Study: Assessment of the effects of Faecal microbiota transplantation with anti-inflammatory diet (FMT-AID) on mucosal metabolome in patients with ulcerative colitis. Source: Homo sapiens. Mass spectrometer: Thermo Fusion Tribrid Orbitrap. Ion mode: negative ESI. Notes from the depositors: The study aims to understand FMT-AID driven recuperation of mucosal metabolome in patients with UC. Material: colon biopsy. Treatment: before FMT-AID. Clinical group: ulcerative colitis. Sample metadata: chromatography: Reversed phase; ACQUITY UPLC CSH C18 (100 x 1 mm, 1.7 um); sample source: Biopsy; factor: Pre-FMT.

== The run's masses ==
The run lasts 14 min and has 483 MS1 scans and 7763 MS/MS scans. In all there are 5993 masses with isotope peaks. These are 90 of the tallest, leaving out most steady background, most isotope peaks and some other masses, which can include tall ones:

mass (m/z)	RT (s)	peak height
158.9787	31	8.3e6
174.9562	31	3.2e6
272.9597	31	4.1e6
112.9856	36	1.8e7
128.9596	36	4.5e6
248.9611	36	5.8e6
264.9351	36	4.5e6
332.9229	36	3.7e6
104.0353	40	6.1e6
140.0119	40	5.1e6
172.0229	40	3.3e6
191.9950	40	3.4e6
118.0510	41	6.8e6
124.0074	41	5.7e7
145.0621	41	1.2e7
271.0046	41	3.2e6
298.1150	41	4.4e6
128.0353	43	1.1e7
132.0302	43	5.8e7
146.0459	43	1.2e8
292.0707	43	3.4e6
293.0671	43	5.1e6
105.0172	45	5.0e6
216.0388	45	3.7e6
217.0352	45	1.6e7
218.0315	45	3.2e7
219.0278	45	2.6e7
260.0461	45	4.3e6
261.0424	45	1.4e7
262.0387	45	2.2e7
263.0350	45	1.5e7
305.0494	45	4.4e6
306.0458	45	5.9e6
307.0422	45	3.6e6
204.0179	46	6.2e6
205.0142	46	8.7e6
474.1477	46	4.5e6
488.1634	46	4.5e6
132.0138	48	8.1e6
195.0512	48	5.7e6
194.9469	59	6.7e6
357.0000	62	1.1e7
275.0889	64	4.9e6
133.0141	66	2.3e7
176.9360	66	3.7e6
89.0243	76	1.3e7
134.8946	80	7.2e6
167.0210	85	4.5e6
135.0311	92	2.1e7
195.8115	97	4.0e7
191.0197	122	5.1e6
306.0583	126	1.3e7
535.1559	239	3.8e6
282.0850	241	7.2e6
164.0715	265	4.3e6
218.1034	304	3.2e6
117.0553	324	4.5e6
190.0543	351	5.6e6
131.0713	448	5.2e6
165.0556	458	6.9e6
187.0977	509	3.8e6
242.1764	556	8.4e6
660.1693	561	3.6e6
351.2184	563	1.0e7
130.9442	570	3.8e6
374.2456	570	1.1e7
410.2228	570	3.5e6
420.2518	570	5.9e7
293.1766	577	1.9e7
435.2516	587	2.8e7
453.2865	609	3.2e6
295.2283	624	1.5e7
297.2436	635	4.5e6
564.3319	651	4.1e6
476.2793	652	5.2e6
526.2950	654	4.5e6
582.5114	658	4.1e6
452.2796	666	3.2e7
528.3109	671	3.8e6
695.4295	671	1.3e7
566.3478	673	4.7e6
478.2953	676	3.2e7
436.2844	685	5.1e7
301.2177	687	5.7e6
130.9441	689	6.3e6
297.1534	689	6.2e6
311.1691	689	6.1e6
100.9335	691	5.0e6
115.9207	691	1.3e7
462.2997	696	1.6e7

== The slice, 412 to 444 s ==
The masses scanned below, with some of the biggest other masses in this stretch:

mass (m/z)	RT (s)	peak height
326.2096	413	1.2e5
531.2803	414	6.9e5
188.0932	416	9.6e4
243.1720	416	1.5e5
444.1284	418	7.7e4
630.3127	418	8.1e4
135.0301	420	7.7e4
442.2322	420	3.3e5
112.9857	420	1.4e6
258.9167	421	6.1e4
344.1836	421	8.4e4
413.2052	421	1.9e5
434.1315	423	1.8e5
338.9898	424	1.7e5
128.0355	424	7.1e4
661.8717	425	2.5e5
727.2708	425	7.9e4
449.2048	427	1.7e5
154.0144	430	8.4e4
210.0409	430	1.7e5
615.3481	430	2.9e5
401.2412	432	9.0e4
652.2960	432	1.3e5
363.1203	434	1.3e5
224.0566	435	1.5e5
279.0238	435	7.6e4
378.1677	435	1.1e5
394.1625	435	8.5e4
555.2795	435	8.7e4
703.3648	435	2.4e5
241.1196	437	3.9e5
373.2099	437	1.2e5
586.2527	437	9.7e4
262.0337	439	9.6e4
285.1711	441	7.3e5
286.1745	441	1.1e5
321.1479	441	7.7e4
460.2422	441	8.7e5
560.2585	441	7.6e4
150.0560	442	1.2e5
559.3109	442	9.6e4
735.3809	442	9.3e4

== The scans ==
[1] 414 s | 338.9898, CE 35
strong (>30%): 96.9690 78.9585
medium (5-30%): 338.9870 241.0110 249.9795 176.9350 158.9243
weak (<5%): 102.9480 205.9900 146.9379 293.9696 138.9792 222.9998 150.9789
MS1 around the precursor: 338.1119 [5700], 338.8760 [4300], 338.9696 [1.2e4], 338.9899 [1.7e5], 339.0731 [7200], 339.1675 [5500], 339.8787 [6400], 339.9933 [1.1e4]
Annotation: C6H13O12P2-; most likely C6H14O12P2 as [M-H]-. No structure assigned. Class: Organooxygen compounds.
Peak formulas, by exact mass:
78.9585 O3P-
96.9690 H2O4P-
241.0110 C6H10O8P- (H3PO4 lost)
338.9870 C6H13O12P2- (precursor)

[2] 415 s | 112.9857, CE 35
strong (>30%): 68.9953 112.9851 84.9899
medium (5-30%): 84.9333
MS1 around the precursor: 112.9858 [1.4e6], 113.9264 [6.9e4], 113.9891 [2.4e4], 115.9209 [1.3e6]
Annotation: C2F3O2-; most likely C2HF3O2 as [M-H]-. No structure assigned.
Peak formulas, by exact mass:
68.9953 CF3- (CO2 lost)
84.9899 CF3O- (CO lost)
112.9851 C2F3O2- (precursor)
Chance of each structure for C2HF3O2 [M-H]-:
41% Trifluoroacetic acid, O=C(O)C(F)(F)F
25% 2,2-difluoro-2-hydroxyacetyl fluoride, O=C(F)C(O)(F)F
34% other

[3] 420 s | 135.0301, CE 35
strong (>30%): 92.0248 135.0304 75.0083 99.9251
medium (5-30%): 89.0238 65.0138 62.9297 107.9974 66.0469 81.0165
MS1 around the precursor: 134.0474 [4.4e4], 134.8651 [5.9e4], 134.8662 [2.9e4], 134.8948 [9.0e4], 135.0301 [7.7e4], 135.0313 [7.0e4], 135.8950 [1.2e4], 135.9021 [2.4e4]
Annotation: Tentative composition C4H7O5-. The spectrum may be mixed.

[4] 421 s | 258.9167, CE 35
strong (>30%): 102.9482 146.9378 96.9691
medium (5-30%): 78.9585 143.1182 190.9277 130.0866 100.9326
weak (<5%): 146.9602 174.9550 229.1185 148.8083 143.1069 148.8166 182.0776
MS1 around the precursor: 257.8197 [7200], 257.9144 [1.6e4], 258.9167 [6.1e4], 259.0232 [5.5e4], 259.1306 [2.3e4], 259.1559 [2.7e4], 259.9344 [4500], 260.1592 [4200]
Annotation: Likely inorganic or metal-containing ion. The spectrum may be mixed.

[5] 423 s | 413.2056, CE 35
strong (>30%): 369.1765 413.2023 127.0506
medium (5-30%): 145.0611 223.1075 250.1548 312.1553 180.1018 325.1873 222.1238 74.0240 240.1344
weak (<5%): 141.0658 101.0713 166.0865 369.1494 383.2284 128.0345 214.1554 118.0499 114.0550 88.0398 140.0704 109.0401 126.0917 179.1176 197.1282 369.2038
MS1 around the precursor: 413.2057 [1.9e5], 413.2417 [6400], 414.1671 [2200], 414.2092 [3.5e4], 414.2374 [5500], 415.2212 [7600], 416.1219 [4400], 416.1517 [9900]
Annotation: C18H29N4O7-; most likely C18H30N4O7 as [M-H]-. No structure assigned. Class: Polypeptides.
Peak formulas, by exact mass:
74.0240 C2H4NO2-
101.0713 C4H9N2O-
127.0506 C5H7N2O2-
141.0658 C6H9N2O2-
145.0611 C5H9N2O3-
166.0865 C9H12NO2-
180.1018 C10H14NO2-
222.1238 C11H16N3O2- (C7H13NO5 lost)
223.1075 C11H15N2O3- (C7H14N2O4 lost)
240.1344 C11H18N3O3- (C7H11NO4 lost)
250.1548 C13H20N3O2- (C5H9NO5 lost)
312.1553 C14H22N3O5- (C4H7NO2 lost)
369.1765 C16H25N4O6- (C2H4O lost)
413.2023 C18H29N4O7- (precursor)

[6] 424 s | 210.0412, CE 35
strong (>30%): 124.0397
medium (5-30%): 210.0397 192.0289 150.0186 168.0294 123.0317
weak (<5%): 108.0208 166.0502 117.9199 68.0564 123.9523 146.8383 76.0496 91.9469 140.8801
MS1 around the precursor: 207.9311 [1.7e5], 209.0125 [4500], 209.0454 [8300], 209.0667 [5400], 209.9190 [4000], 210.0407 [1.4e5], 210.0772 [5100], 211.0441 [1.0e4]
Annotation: Ion formula C9H8NO5-; adduct and structure open. Class: Benzene and substituted derivatives.
Peak formulas, by exact mass:
124.0397 C6H6NO2- (C3H2O3 lost)
150.0186 C7H4NO3- (C2H4O2 lost)
166.0502 C8H8NO3- (CO2 lost)
168.0294 C7H6NO4- (C2H2O lost)
192.0289 C9H6NO4- (H2O lost)
210.0397 C9H8NO5- (precursor)

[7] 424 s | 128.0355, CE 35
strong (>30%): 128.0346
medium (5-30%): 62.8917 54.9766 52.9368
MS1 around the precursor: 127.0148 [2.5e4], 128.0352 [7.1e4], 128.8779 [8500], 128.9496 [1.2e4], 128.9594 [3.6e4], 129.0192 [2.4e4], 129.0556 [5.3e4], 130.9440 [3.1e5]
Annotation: Tentative composition C5H6NO3-.

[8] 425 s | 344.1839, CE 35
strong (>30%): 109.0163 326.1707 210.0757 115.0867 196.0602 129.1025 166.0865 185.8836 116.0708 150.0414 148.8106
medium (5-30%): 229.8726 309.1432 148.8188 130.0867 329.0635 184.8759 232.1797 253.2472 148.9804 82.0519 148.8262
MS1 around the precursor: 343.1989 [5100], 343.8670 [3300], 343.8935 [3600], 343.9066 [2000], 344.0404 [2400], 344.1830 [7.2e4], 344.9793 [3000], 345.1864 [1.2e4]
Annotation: C15H26N3O6-; most likely C15H27N3O6 as [M-H]-. No structure assigned.
Peak formulas, by exact mass:
109.0163 C5H3NO2-•
115.0867 C5H11N2O-
116.0708 C5H10NO2-
129.1025 C6H13N2O-
130.0867 C6H12NO2-
166.0865 C9H12NO2- (C6H14N2O4 lost)
196.0602 C9H10NO4- (C6H16N2O2 lost)
210.0757 C10H12NO4- (C5H14N2O2 lost)
232.1797 C14H22N3- (CH4O6 lost)
309.1432 C15H21N2O5- (H2O + NH3 lost)
326.1707 C15H24N3O5- (H2O lost)

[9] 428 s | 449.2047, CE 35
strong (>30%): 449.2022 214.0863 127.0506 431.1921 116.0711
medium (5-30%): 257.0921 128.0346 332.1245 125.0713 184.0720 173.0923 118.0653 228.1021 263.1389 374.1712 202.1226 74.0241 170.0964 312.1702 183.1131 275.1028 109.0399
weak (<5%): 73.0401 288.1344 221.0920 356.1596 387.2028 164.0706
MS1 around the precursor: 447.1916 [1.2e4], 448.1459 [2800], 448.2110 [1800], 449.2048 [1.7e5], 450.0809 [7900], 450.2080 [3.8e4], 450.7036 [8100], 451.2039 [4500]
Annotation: Tentative composition C21H29N4O7-.
Peak formulas, by exact mass:
73.0401 C2H5N2O-
74.0241 C2H4NO2-
109.0399 C5H5N2O-
116.0711 C5H10NO2-
118.0653 C8H8N-
125.0713 C6H9N2O-
127.0506 C5H7N2O2-
128.0346 C5H6NO3-
164.0706 C9H10NO2-
170.0964 C12H12N-
173.0923 C7H13N2O3-
183.1131 C9H15N2O2-
184.0720 C7H10N3O3-
202.1226 C13H16NO-
214.0863 C13H12NO2-
221.0920 C11H13N2O3-
228.1021 C14H14NO2-
257.0921 C14H13N2O3- (C7H16N2O4 lost)
263.1389 C14H19N2O3- (C7H10N2O4 lost)
275.1028 C14H15N2O4- (C7H14N2O3 lost)
288.1344 C15H18N3O3- (C6H11NO4 lost)
312.1702 C18H22N3O2- (C3H7NO5 lost)
356.1596 C19H22N3O4- (C2H7NO3 lost)
387.2028 C20H27N4O4- (CH2O3 lost)
431.1921 C21H27N4O6- (H2O lost)
449.2022 C21H29N4O7- (precursor)

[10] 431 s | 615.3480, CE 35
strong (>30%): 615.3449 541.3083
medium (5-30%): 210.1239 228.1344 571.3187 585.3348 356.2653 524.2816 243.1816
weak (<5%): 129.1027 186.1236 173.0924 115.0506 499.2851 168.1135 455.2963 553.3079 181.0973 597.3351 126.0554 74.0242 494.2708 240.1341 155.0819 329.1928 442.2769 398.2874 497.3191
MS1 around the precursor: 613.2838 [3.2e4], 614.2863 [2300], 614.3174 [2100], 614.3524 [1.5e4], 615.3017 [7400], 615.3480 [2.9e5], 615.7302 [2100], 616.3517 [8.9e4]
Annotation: Ion formula C26H47N8O9-; adduct and structure open. Class: Carboxylic acids and derivatives.
Peak formulas, by exact mass:
74.0242 C2H4NO2-
115.0506 C4H7N2O2-
126.0554 C6H8NO2-
129.1027 C6H13N2O-
155.0819 C7H11N2O2-
168.1135 C8H14N3O-
173.0924 C7H13N2O3-
181.0973 C9H13N2O2-
186.1236 C8H16N3O2-
210.1239 C10H16N3O2-
228.1344 C10H18N3O3-
240.1341 C11H18N3O3-
243.1816 C11H23N4O2-
329.1928 C13H25N6O4-
356.2653 C17H34N5O3-
494.2708 C22H36N7O6- (C4H11NO3 lost)
499.2851 C22H39N6O7- (C4H8N2O2 lost)
524.2816 C23H38N7O7- (C3H9NO2 lost)
541.3083 C23H41N8O7- (C3H6O2 lost)
553.3079 C24H41N8O7- (C2H6O2 lost)
571.3187 C24H43N8O8- (C2H4O lost)
585.3348 C25H45N8O8- (CH2O lost)
597.3351 C26H45N8O8- (H2O lost)
615.3449 C26H47N8O9- (precursor)

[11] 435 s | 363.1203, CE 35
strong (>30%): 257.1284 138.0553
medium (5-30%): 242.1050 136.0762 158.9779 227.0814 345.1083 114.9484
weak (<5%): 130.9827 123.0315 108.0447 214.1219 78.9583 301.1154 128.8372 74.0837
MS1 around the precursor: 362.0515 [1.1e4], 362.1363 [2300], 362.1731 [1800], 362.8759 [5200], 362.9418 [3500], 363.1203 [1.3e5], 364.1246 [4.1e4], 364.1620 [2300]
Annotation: Tentative composition C17H19N2O7-.
Peak formulas, by exact mass:
136.0762 C8H10NO-
138.0553 C7H8NO2-
227.0814 C13H11N2O2- (C4H8O5 lost)
242.1050 C14H14N2O2-•
257.1284 C15H17N2O2- (C2H2O5 lost)
345.1083 C17H17N2O6- (H2O lost)

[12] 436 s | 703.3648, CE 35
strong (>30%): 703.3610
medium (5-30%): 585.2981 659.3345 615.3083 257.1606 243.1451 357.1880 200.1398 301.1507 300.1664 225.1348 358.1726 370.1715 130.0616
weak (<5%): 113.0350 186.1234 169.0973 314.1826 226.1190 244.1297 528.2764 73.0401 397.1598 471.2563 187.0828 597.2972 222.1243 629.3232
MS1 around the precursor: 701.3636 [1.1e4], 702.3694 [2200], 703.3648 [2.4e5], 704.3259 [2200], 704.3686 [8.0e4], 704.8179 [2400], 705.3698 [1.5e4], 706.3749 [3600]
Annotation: Unknown.

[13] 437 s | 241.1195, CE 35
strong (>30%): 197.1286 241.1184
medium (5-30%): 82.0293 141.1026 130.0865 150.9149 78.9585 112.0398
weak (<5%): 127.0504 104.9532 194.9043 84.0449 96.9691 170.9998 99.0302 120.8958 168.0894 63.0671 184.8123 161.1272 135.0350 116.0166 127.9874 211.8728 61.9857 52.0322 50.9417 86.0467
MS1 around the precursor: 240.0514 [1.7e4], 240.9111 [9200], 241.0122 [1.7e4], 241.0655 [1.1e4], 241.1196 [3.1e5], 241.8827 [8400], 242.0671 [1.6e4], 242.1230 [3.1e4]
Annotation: C11H17N2O4-; most likely C11H18N2O4 as [M-H]-. No structure assigned. Class: Carboxylic acids and derivatives.
Peak formulas, by exact mass:
82.0293 C4H4NO- (C7H13NO3 lost)
112.0398 C5H6NO2- (C6H11NO2 lost)
127.0504 C5H7N2O2- (C6H10O2 lost)
130.0865 C6H12NO2- (C5H5NO2 lost)
141.1026 C7H13N2O- (C4H4O3 lost)
197.1286 C10H17N2O2- (CO2 lost)
241.1184 C11H17N2O4- (precursor)
Chance of each structure for C11H18N2O4 [M-H]-:
41% Pyroglutamylleucine, CC(C)CC(NC(=O)C1CCC(=O)N1)C(=O)O
28% PyroglutamylIsoleucine, CCC(C)C(NC(=O)C1CCC(=O)N1)C(=O)O
5% 2-[(5-oxopyrrolidine-2-carbonyl)amino]hexanoic acid, CCCCC(NC(=O)C1CCC(=O)N1)C(=O)O
26% other

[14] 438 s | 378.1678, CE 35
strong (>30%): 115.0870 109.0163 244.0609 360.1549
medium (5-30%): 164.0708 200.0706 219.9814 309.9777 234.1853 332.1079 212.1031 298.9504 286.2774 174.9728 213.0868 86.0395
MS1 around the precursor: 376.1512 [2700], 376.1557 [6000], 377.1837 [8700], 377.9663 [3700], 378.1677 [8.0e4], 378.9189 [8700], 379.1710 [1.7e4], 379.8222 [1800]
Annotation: Tentative composition C18H24N3O6-.
Peak formulas, by exact mass:
109.0163 C5H3NO2-•
115.0870 C5H11N2O-
164.0708 C9H10NO2-
200.0706 C12H10NO2- (C6H14N2O4 lost)
212.1031 C9H14N3O3- (C9H10O3 lost)
213.0868 C9H13N2O4- (C9H11NO2 lost)
234.1853 C15H24NO- (C3N2O5 lost)
244.0609 C13H10NO4- (C5H14N2O2 lost)
360.1549 C18H22N3O5- (H2O lost)

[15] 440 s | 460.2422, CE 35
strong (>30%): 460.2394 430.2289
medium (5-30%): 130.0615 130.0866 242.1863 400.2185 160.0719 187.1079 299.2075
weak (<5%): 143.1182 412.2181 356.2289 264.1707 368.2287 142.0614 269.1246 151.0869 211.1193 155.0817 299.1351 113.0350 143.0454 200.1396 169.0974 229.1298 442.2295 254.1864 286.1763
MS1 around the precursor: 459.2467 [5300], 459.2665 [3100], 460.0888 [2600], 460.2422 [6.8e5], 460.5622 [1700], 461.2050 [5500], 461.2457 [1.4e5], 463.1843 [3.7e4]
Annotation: Ion formula C19H34N5O8-; adduct and structure open. Class: Polypeptides.
Peak formulas, by exact mass:
113.0350 C4H5N2O2-
130.0615 C4H8N3O2-
130.0866 C6H12NO2-
142.0614 C5H8N3O2-
143.0454 C5H7N2O3-
143.1182 C7H15N2O-
151.0869 C8H11N2O-
155.0817 C7H11N2O2-
160.0719 C5H10N3O3-
169.0974 C8H13N2O2-
187.1079 C8H15N2O3-
200.1396 C9H18N3O2-
211.1193 C9H15N4O2-
229.1298 C9H17N4O3-
242.1863 C12H24N3O2-
254.1864 C13H24N3O2-
264.1707 C14H22N3O2- (C5H12N2O6 lost)
269.1246 C11H17N4O4- (C8H17NO4 lost)
286.1763 C13H24N3O4- (C6H10N2O4 lost)
299.1351 C12H19N4O5- (C7H15NO3 lost)
299.2075 C14H27N4O3- (C5H7NO5 lost)
356.2289 C16H30N5O4- (C3H4O4 lost)
368.2287 C17H30N5O4- (C2H4O4 lost)
400.2185 C17H30N5O6- (C2H4O2 lost)
412.2181 C18H30N5O6- (CH4O2 lost)
430.2289 C18H32N5O7- (CH2O lost)
442.2295 C19H32N5O7- (H2O lost)
460.2394 C19H34N5O8- (precursor)

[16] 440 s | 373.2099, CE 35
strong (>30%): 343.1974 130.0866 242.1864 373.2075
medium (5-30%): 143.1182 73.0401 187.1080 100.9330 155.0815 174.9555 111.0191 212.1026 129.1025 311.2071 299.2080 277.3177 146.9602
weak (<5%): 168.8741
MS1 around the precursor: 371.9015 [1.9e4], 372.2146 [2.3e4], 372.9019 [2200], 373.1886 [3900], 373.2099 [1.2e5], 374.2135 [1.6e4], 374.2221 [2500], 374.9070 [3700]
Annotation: C16H29N4O6-; most likely C16H30N4O6 as [M-H]-. No structure assigned.
Peak formulas, by exact mass:
73.0401 C2H5N2O-
111.0191 C4H3N2O2-
129.1025 C6H13N2O-
130.0866 C6H12NO2-
143.1182 C7H15N2O-
155.0815 C7H11N2O2-
187.1080 C8H15N2O3- (C8H14N2O3 lost)
212.1026 C9H14N3O3- (C7H15NO3 lost)
242.1864 C12H24N3O2- (C4H5NO4 lost)
299.2080 C14H27N4O3- (C2H2O3 lost)
311.2071 C15H27N4O3- (CH2O3 lost)
343.1974 C15H27N4O5- (CH2O lost)
373.2075 C16H29N4O6- (precursor)

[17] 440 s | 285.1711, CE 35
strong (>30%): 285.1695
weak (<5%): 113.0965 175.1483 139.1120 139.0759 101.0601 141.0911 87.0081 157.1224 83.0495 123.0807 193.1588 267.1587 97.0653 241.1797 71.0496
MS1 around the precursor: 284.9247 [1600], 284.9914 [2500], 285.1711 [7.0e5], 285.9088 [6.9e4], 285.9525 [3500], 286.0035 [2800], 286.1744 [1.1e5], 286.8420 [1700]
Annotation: C15H25O5-; most likely C15H26O5 as [M-H]-. No structure assigned.
Peak formulas, by exact mass:
71.0496 C4H7O-
83.0495 C5H7O-
87.0081 C3H3O3- (C12H22O2 lost)
97.0653 C6H9O- (C9H16O4 lost)
101.0601 C5H9O2- (C10H16O3 lost)
113.0965 C7H13O- (C8H12O4 lost)
123.0807 C8H11O- (C7H14O4 lost)
139.0759 C8H11O2- (C7H14O3 lost)
139.1120 C9H15O- (C6H10O4 lost)
141.0911 C8H13O2- (C7H12O3 lost)
157.1224 C9H17O2- (C6H8O3 lost)
175.1483 C13H19- (C2H6O5 lost)
193.1588 C13H21O- (C2H4O4 lost)
241.1797 C14H25O3- (CO2 lost)
267.1587 C15H23O4- (H2O lost)
285.1695 C15H25O5- (precursor)

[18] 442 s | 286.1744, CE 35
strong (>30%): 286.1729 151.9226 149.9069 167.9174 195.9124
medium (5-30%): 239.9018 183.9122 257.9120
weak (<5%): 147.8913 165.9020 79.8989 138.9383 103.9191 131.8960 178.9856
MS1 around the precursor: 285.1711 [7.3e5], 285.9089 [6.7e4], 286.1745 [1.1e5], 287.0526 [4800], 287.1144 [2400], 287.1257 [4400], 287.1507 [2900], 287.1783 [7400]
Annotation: Ion formula C15H25O5-; adduct and structure open. The selected precursor is its M+1 isotope peak.

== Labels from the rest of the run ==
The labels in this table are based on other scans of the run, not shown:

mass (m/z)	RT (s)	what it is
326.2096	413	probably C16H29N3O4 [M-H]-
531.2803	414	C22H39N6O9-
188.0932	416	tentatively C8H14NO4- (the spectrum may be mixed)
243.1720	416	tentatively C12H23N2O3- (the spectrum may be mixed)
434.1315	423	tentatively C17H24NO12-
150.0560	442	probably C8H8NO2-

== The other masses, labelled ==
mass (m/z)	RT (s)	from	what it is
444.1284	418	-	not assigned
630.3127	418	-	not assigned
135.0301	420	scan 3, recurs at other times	tentatively C4H7O5- (the spectrum may be mixed) (perhaps background, or a peak's tail)
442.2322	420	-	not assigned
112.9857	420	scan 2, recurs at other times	probably C2HF3O2 [M-H]- (perhaps background, or a peak's tail)
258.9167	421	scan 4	probably an inorganic or metal-containing ion
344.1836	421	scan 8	probably C15H27N3O6 [M-H]-
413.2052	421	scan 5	probably C18H30N4O7 [M-H]-
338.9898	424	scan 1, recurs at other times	probably C6H14O12P2 [M-H]- (perhaps background, or a peak's tail)
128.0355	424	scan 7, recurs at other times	tentatively C5H6NO3- (perhaps background, or a peak's tail)
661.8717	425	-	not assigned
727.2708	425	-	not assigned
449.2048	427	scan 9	tentatively C21H29N4O7-
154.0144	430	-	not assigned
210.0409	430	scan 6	C9H8NO5-
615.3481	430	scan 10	C26H47N8O9-
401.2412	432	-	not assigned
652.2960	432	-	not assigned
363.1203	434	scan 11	tentatively C17H19N2O7-
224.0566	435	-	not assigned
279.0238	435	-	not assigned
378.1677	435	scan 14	tentatively C18H24N3O6-
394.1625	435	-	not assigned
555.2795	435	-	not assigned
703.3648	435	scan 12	not assigned
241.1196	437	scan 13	probably C11H18N2O4 [M-H]-
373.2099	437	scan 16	probably C16H30N4O6 [M-H]-
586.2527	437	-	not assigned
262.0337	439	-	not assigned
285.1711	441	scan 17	probably C15H26O5 [M-H]-
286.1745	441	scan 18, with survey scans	probably an isotope peak of 285.1711
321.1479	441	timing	probably [M+Cl]- of the molecule that gives 285.1711 (C15H26O5)
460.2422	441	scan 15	C19H34N5O8-
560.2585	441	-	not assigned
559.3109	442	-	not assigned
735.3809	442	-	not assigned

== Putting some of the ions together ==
- At 441 s, 2 masses probably come from one molecule, C15H26O5: 285.1711 [M-H]- and 321.1479 [M+Cl]-.